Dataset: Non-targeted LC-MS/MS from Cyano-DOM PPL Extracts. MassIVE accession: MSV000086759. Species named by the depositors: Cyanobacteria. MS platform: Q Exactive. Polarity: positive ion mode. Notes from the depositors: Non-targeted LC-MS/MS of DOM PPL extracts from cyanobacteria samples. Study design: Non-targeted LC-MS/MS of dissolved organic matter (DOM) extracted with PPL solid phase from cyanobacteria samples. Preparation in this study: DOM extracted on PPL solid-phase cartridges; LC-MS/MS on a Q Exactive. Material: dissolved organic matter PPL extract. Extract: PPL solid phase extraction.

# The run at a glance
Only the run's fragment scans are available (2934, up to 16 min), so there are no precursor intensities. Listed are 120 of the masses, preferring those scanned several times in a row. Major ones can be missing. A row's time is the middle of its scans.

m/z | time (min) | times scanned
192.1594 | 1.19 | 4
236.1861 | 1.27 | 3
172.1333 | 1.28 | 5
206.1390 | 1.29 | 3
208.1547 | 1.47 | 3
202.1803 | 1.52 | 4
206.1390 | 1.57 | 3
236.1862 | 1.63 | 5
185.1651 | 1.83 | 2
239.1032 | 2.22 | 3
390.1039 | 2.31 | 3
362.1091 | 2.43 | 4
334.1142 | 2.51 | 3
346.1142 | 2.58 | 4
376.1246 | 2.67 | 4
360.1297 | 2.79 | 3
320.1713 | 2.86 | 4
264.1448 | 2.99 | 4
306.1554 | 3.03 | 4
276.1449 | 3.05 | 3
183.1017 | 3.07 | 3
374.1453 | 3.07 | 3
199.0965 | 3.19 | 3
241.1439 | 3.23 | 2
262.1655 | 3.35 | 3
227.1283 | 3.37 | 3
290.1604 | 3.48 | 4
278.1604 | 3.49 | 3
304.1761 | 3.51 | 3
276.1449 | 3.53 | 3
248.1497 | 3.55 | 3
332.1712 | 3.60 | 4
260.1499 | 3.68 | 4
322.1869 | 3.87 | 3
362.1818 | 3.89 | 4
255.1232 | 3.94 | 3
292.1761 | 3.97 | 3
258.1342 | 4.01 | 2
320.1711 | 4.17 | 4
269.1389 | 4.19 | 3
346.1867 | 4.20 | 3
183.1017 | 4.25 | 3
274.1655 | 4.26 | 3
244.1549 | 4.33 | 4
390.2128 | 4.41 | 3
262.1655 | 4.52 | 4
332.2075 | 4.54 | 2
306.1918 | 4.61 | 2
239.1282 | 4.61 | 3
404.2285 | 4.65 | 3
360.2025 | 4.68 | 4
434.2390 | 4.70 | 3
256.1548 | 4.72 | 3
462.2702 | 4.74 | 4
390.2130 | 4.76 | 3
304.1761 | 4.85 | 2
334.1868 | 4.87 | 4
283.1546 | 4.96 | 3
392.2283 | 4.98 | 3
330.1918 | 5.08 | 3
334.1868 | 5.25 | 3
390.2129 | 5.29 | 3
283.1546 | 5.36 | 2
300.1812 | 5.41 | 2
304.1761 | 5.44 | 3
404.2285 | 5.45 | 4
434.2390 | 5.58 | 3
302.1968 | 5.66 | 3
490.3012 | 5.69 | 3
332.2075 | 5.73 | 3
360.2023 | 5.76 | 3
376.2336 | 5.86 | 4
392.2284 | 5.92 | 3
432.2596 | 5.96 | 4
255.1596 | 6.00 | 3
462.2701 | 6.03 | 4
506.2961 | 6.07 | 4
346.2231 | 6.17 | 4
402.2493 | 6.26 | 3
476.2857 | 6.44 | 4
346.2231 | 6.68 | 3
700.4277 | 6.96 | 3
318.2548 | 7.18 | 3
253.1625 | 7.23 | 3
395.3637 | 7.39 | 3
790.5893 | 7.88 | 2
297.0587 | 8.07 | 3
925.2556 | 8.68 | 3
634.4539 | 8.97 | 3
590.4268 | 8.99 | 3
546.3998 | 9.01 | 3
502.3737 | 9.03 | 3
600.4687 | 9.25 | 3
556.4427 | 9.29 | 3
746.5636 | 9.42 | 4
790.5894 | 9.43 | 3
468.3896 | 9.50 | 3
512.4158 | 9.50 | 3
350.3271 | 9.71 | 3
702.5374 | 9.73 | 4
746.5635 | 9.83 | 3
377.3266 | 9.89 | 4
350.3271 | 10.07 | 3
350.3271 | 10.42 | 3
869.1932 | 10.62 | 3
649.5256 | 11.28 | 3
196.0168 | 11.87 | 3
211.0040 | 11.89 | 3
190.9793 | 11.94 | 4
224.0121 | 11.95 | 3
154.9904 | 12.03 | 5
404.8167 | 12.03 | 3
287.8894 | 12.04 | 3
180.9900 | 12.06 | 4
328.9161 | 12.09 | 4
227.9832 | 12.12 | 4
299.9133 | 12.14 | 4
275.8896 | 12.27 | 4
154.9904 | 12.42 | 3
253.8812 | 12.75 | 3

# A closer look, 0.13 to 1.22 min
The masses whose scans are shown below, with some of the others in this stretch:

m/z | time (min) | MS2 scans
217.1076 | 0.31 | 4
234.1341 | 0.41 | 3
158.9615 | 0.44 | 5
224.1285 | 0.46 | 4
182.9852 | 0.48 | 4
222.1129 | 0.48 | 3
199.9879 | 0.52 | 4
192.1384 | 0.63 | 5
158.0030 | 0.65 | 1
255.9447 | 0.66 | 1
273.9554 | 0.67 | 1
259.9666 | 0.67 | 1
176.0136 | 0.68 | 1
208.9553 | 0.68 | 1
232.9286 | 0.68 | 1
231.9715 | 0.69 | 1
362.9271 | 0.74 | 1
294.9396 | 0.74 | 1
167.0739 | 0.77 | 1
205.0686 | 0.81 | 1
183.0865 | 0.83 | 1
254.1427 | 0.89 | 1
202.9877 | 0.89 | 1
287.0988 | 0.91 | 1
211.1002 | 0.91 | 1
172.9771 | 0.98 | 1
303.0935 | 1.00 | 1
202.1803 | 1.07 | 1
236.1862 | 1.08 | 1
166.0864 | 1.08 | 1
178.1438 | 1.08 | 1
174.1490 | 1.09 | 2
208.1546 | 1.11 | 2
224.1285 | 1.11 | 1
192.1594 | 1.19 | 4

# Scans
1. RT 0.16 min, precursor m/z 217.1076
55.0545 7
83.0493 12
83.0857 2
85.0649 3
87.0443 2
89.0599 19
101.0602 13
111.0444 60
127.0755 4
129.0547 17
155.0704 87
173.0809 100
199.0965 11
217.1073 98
Ion formula C10H17O5+; adduct and structure open.
Peak assignments: 217.1073: C10H17O5+ precursor; 199.0965: C10H15O4+ (H2O lost); 173.0809: C8H13O4+ (C2H4O lost); 155.0704: C8H11O3+ (C2H6O2 lost); 129.0547: C6H9O3+ (C4H8O2 lost); 111.0444: C6H7O2+ (C4H10O3 lost); 101.0602: C5H9O2+ (C5H8O3 lost); 89.0599: C4H9O2+ (C6H8O3 lost); 83.0493: C5H7O+ (C5H10O4 lost); 55.0545: C4H7+ (C6H10O5 lost)

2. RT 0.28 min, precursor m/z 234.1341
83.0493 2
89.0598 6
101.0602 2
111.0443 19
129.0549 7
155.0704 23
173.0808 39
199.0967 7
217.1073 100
Ion formula C10H20NO5+; adduct and structure open.
Peak assignments: 217.1073: C10H17O5+ (NH3 lost); 199.0967: C10H15O4+ (H2O + NH3 lost); 173.0808: C8H13O4+ (C2H7NO lost); 155.0704: C8H11O3+; 129.0549: C6H9O3+ (C4H11NO2 lost); 111.0443: C6H7O2+; 89.0598: C4H9O2+ (C6H11NO3 lost)

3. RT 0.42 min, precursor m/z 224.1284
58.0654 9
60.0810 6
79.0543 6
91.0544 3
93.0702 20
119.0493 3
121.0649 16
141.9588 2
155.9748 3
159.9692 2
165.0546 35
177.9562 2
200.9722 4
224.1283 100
Ion formula C12H18NO3+; adduct and structure open.
Peak assignments: 224.1283: C12H18NO3+ precursor; 165.0546: C9H9O3+ (C3H9N lost); 121.0649: C8H9O+ (C4H9NO2 lost); 119.0493: C8H7O+ (C4H11NO2 lost); 93.0702: C7H9+ (C5H9NO3 lost); 91.0544: C7H7+ (C5H11NO3 lost); 79.0543: C6H7+ (C6H11NO3 lost); 60.0810: C3H10N+ (C9H8O3 lost); 58.0654: C3H8N+ (C9H10O3 lost)

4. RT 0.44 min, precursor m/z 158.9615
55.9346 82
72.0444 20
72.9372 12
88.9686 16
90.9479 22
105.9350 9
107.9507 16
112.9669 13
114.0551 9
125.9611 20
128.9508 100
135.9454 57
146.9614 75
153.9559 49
Reads as salt cluster ion.

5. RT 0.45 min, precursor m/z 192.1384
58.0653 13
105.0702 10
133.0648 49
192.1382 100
Ion formula C12H18NO+; adduct and structure open.
Peak assignments: 192.1382: C12H18NO+ precursor; 133.0648: C9H9O+ (C3H9N lost); 105.0702: C8H9+ (C4H9NO lost); 58.0653: C3H8N+ (C9H10O lost)

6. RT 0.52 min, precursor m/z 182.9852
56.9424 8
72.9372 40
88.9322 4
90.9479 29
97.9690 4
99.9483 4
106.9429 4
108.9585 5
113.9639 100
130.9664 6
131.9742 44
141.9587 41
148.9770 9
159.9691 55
Reads as inorganic or metal-containing ion.

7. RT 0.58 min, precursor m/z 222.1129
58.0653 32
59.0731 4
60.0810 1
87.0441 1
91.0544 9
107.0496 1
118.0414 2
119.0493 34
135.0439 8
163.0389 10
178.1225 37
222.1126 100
Ion formula C12H16NO3+; adduct and structure open.
Structure candidates for C12H16NO3 [M]+, most likely first: 9% C[N+](C)(C)CC(=O)c1ccc(C(=O)O)cc1 (in silico); 7% C[N+](C)(C)C(C(=O)O)C(=O)c1ccccc1 (in silico); 84% none of these
Peak assignments: 222.1126: C12H16NO3+ precursor; 178.1225: C11H16NO+ (CO2 lost); 163.0389: C9H7O3+ (C3H9N lost); 135.0439: C8H7O2+ (C4H9NO lost); 119.0493: C8H7O+ (C4H9NO2 lost); 91.0544: C7H7+ (C5H9NO3 lost); 58.0653: C3H8N+ (C9H8O3 lost)

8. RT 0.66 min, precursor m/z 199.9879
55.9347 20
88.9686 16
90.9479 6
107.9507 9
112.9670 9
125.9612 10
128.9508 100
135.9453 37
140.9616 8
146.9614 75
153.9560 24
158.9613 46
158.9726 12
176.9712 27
Reads as inorganic or metal-containing ion.

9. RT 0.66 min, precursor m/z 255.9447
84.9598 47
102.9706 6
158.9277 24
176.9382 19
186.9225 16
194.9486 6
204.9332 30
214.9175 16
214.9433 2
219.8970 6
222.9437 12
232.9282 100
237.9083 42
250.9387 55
Reads as inorganic or metal-containing ion.

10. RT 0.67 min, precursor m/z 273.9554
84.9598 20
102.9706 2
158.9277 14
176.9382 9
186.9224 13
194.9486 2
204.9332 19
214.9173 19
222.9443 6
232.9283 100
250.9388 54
Reads as inorganic or metal-containing ion.

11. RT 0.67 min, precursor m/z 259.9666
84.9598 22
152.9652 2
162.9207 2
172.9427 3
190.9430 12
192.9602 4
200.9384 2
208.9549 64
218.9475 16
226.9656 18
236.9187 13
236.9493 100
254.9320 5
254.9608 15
Reads as inorganic or metal-containing ion.

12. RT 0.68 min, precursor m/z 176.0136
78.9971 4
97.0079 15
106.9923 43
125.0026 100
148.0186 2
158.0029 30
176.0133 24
Mass differences fit H2O to 158.0029. Candidate ion formulas, none certain: C4H6N3O3S+, score 0.35. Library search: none.

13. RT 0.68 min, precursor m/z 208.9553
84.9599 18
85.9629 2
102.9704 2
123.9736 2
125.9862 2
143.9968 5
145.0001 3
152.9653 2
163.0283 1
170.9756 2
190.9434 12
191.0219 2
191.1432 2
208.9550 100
Reads as inorganic or metal-containing ion. A better scan would help confirm this.

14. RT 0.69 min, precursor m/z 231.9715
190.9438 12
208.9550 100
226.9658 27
Reads as inorganic or metal-containing ion.

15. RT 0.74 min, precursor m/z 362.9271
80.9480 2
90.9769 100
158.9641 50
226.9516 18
Reads as salt cluster ion.

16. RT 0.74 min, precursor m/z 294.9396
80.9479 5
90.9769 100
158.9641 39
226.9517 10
Reads as salt cluster ion.

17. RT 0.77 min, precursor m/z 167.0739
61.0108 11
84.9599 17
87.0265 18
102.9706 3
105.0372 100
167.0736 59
[M+H]+ of C6H14O3S; best candidate, uncertain: 2-[2-(2-hydroxyethylsulfanyl)ethoxy]ethanol, OCCOCCSCCO.
Structure candidates for C6H14O3S [M+H]+, most likely first: 70% 2-[2-(2-hydroxyethylsulfanyl)ethoxy]ethanol, OCCOCCSCCO; 30% none of these
Peak assignments: 167.0736: C6H15O3S+ precursor; 105.0372: C4H9OS+ (C2H6O2 lost); 87.0265: C4H7S+; 61.0108: C2H5S+ (C4H10O3 lost)

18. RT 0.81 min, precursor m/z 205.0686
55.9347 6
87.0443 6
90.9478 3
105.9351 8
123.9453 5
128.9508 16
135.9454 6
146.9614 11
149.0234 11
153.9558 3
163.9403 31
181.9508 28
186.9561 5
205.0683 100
Ion formula C6H14NaO6+; adduct and structure open. Another ion of the same compound would help confirm this.

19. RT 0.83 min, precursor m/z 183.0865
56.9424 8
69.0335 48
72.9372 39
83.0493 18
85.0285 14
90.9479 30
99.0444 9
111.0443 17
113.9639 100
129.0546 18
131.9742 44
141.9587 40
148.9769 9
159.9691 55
Ion formula C6H15O6+; adduct and structure open. Some main peaks are unassigned, so the spectrum may be mixed.

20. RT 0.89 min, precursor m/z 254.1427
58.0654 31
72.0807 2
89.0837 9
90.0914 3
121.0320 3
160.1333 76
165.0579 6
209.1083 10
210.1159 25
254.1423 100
Candidate ion formulas, none certain: C10H24NO4S+, score 0.61. Assuming C10H24NO4S+: assigned product ions: 210.1159 C8H20NO3S+, 165.0579 C6H13O3S+, 160.1333 C8H18NO2+, 58.0654 C3H8N+. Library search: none.

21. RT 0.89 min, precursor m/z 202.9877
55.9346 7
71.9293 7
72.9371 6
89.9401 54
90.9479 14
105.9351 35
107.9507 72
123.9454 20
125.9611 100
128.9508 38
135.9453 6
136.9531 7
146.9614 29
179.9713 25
Reads as inorganic or metal-containing ion.

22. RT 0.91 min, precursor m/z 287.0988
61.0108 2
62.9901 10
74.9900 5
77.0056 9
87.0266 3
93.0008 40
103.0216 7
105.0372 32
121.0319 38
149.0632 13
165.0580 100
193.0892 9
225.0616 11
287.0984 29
Candidate ion formulas, none certain: C10H23O5S2+, score 0.42. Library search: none.

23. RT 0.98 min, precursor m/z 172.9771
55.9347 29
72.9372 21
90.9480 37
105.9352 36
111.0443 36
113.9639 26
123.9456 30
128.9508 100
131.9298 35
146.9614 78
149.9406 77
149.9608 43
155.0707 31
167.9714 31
Reads as inorganic or metal-containing ion.

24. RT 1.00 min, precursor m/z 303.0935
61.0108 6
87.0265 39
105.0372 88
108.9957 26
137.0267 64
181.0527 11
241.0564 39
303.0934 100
Candidate ion formulas, none certain: C12H20N2O3PS+, score 0.34. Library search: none.

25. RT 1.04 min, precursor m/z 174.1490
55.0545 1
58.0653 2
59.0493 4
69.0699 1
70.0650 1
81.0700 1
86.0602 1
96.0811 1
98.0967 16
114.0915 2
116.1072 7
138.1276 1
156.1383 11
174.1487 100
Ion formula C9H20NO2+; adduct and structure open.
Peak assignments: 174.1487: C9H20NO2+ precursor; 156.1383: C9H18NO+ (H2O lost); 138.1276: C9H16N+ (2 H2O lost); 116.1072: C6H14NO+ (C3H6O lost); 114.0915: C6H12NO+ (C3H8O lost); 98.0967: C6H12N+ (C3H8O2 lost); 96.0811: C6H10N+; 86.0602: C4H8NO+ (C5H12O lost); 81.0700: C6H9+; 70.0650: C4H8N+ (C5H12O2 lost); 69.0699: C5H9+ (C4H11NO2 lost); 59.0493: C3H7O+ (C6H13NO lost); 58.0653: C3H8N+ (C6H12O2 lost); 55.0545: C4H7+ (C5H13NO2 lost)

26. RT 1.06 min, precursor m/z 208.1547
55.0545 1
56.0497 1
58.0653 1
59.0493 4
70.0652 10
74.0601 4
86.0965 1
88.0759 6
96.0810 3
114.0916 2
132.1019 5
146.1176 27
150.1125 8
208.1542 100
Ion formula C9H22NO4+; adduct and structure open.
Structure candidates for C9H22NO4 [M]+, most likely first: 19% tris(2-hydroxyethyl)-(2-hydroxypropyl)azanium, CC(O)C[N+](CCO)(CCO)CCO; 81% none of these
Peak assignments: 208.1542: C9H22NO4+ precursor; 150.1125: C6H16NO3+ (C3H6O lost); 146.1176: C7H16NO2+ (C2H6O2 lost); 132.1019: C6H14NO2+ (C3H8O2 lost); 114.0916: C6H12NO+; 96.0810: C6H10N+; 88.0759: C4H10NO+ (C5H12O3 lost); 74.0601: C3H8NO+ (C6H14O3 lost); 70.0652: C4H8N+; 59.0493: C3H7O+ (C6H15NO3 lost)

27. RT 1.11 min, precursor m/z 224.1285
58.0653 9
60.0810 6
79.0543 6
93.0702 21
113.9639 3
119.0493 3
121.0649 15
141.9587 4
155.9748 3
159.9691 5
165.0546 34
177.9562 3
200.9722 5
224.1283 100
Ion formula C12H18NO3+; adduct and structure open.
Peak assignments: 224.1283: C12H18NO3+ precursor; 165.0546: C9H9O3+ (C3H9N lost); 121.0649: C8H9O+ (C4H9NO2 lost); 119.0493: C8H7O+ (C4H11NO2 lost); 93.0702: C7H9+ (C5H9NO3 lost); 79.0543: C6H7+ (C6H11NO3 lost); 60.0810: C3H10N+ (C9H8O3 lost); 58.0653: C3H8N+ (C9H10O3 lost)

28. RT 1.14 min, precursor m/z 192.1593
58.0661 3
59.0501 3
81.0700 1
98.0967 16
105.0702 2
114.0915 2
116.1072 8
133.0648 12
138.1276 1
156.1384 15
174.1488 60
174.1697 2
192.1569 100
Level 2: Triisopropanolamine | C9H21NO3 | [M+H]+ | OC(C)CN(CC(C)O)CC(C)O.
Peak assignments: 174.1488: C9H20NO2+ (H2O lost); 156.1384: C9H18NO+ (2 H2O lost); 138.1276: C9H16N+ (3 H2O lost); 116.1072: C6H14NO+ (C3H8O2 lost); 114.0915: C6H12NO+; 98.0967: C6H12N+; 81.0700: C6H9+; 59.0501: C3H7O+ (C6H15NO2 lost)

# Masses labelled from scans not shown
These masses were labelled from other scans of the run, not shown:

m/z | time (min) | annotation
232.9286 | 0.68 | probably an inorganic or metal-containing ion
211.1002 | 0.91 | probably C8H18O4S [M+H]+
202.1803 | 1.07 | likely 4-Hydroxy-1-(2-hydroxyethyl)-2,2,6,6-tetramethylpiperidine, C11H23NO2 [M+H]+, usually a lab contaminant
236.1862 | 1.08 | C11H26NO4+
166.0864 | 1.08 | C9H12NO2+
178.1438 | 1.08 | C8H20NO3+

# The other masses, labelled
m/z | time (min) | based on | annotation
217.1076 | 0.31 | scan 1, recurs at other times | C10H17O5+ (perhaps background, or a peak's tail)
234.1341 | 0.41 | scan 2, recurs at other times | C10H20NO5+ (perhaps background, or a peak's tail)
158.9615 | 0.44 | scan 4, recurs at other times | probably a salt cluster ion (perhaps background, or a peak's tail)
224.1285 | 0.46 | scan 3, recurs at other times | C12H18NO3+ (perhaps background, or a peak's tail)
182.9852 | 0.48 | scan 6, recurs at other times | probably an inorganic or metal-containing ion (perhaps background, or a peak's tail)
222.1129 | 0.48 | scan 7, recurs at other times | C12H16NO3+ (perhaps background, or a peak's tail)
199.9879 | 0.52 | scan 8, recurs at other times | probably an inorganic or metal-containing ion (perhaps background, or a peak's tail)
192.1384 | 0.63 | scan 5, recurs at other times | C12H18NO+ (perhaps background, or a peak's tail)
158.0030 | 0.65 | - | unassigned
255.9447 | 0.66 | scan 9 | probably an inorganic or metal-containing ion
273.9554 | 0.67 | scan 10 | probably an inorganic or metal-containing ion
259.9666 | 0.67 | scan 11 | probably an inorganic or metal-containing ion
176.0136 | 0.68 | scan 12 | unassigned
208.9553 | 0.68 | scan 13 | probably an inorganic or metal-containing ion
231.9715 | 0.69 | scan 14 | probably an inorganic or metal-containing ion
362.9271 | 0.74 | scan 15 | probably a salt cluster ion
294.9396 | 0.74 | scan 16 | probably a salt cluster ion
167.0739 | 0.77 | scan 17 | tentatively 2-[2-(2-hydroxyethylsulfanyl)ethoxy]ethanol, C6H14O3S [M+H]+, usually a lab contaminant
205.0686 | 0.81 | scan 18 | probably C6H14NaO6+
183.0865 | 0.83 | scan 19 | probably C6H15O6+ (the spectrum may be mixed)
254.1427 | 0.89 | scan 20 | unassigned
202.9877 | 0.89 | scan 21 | probably an inorganic or metal-containing ion
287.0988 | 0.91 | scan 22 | unassigned
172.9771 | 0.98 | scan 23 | probably an inorganic or metal-containing ion
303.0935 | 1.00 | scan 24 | unassigned
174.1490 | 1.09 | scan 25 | C9H20NO2+
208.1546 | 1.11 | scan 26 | C9H22NO4+
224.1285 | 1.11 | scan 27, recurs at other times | C12H18NO3+ (perhaps background, or a peak's tail)
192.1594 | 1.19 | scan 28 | putatively Triisopropanolamine, C9H21NO3 [M+H]+, usually a lab contaminant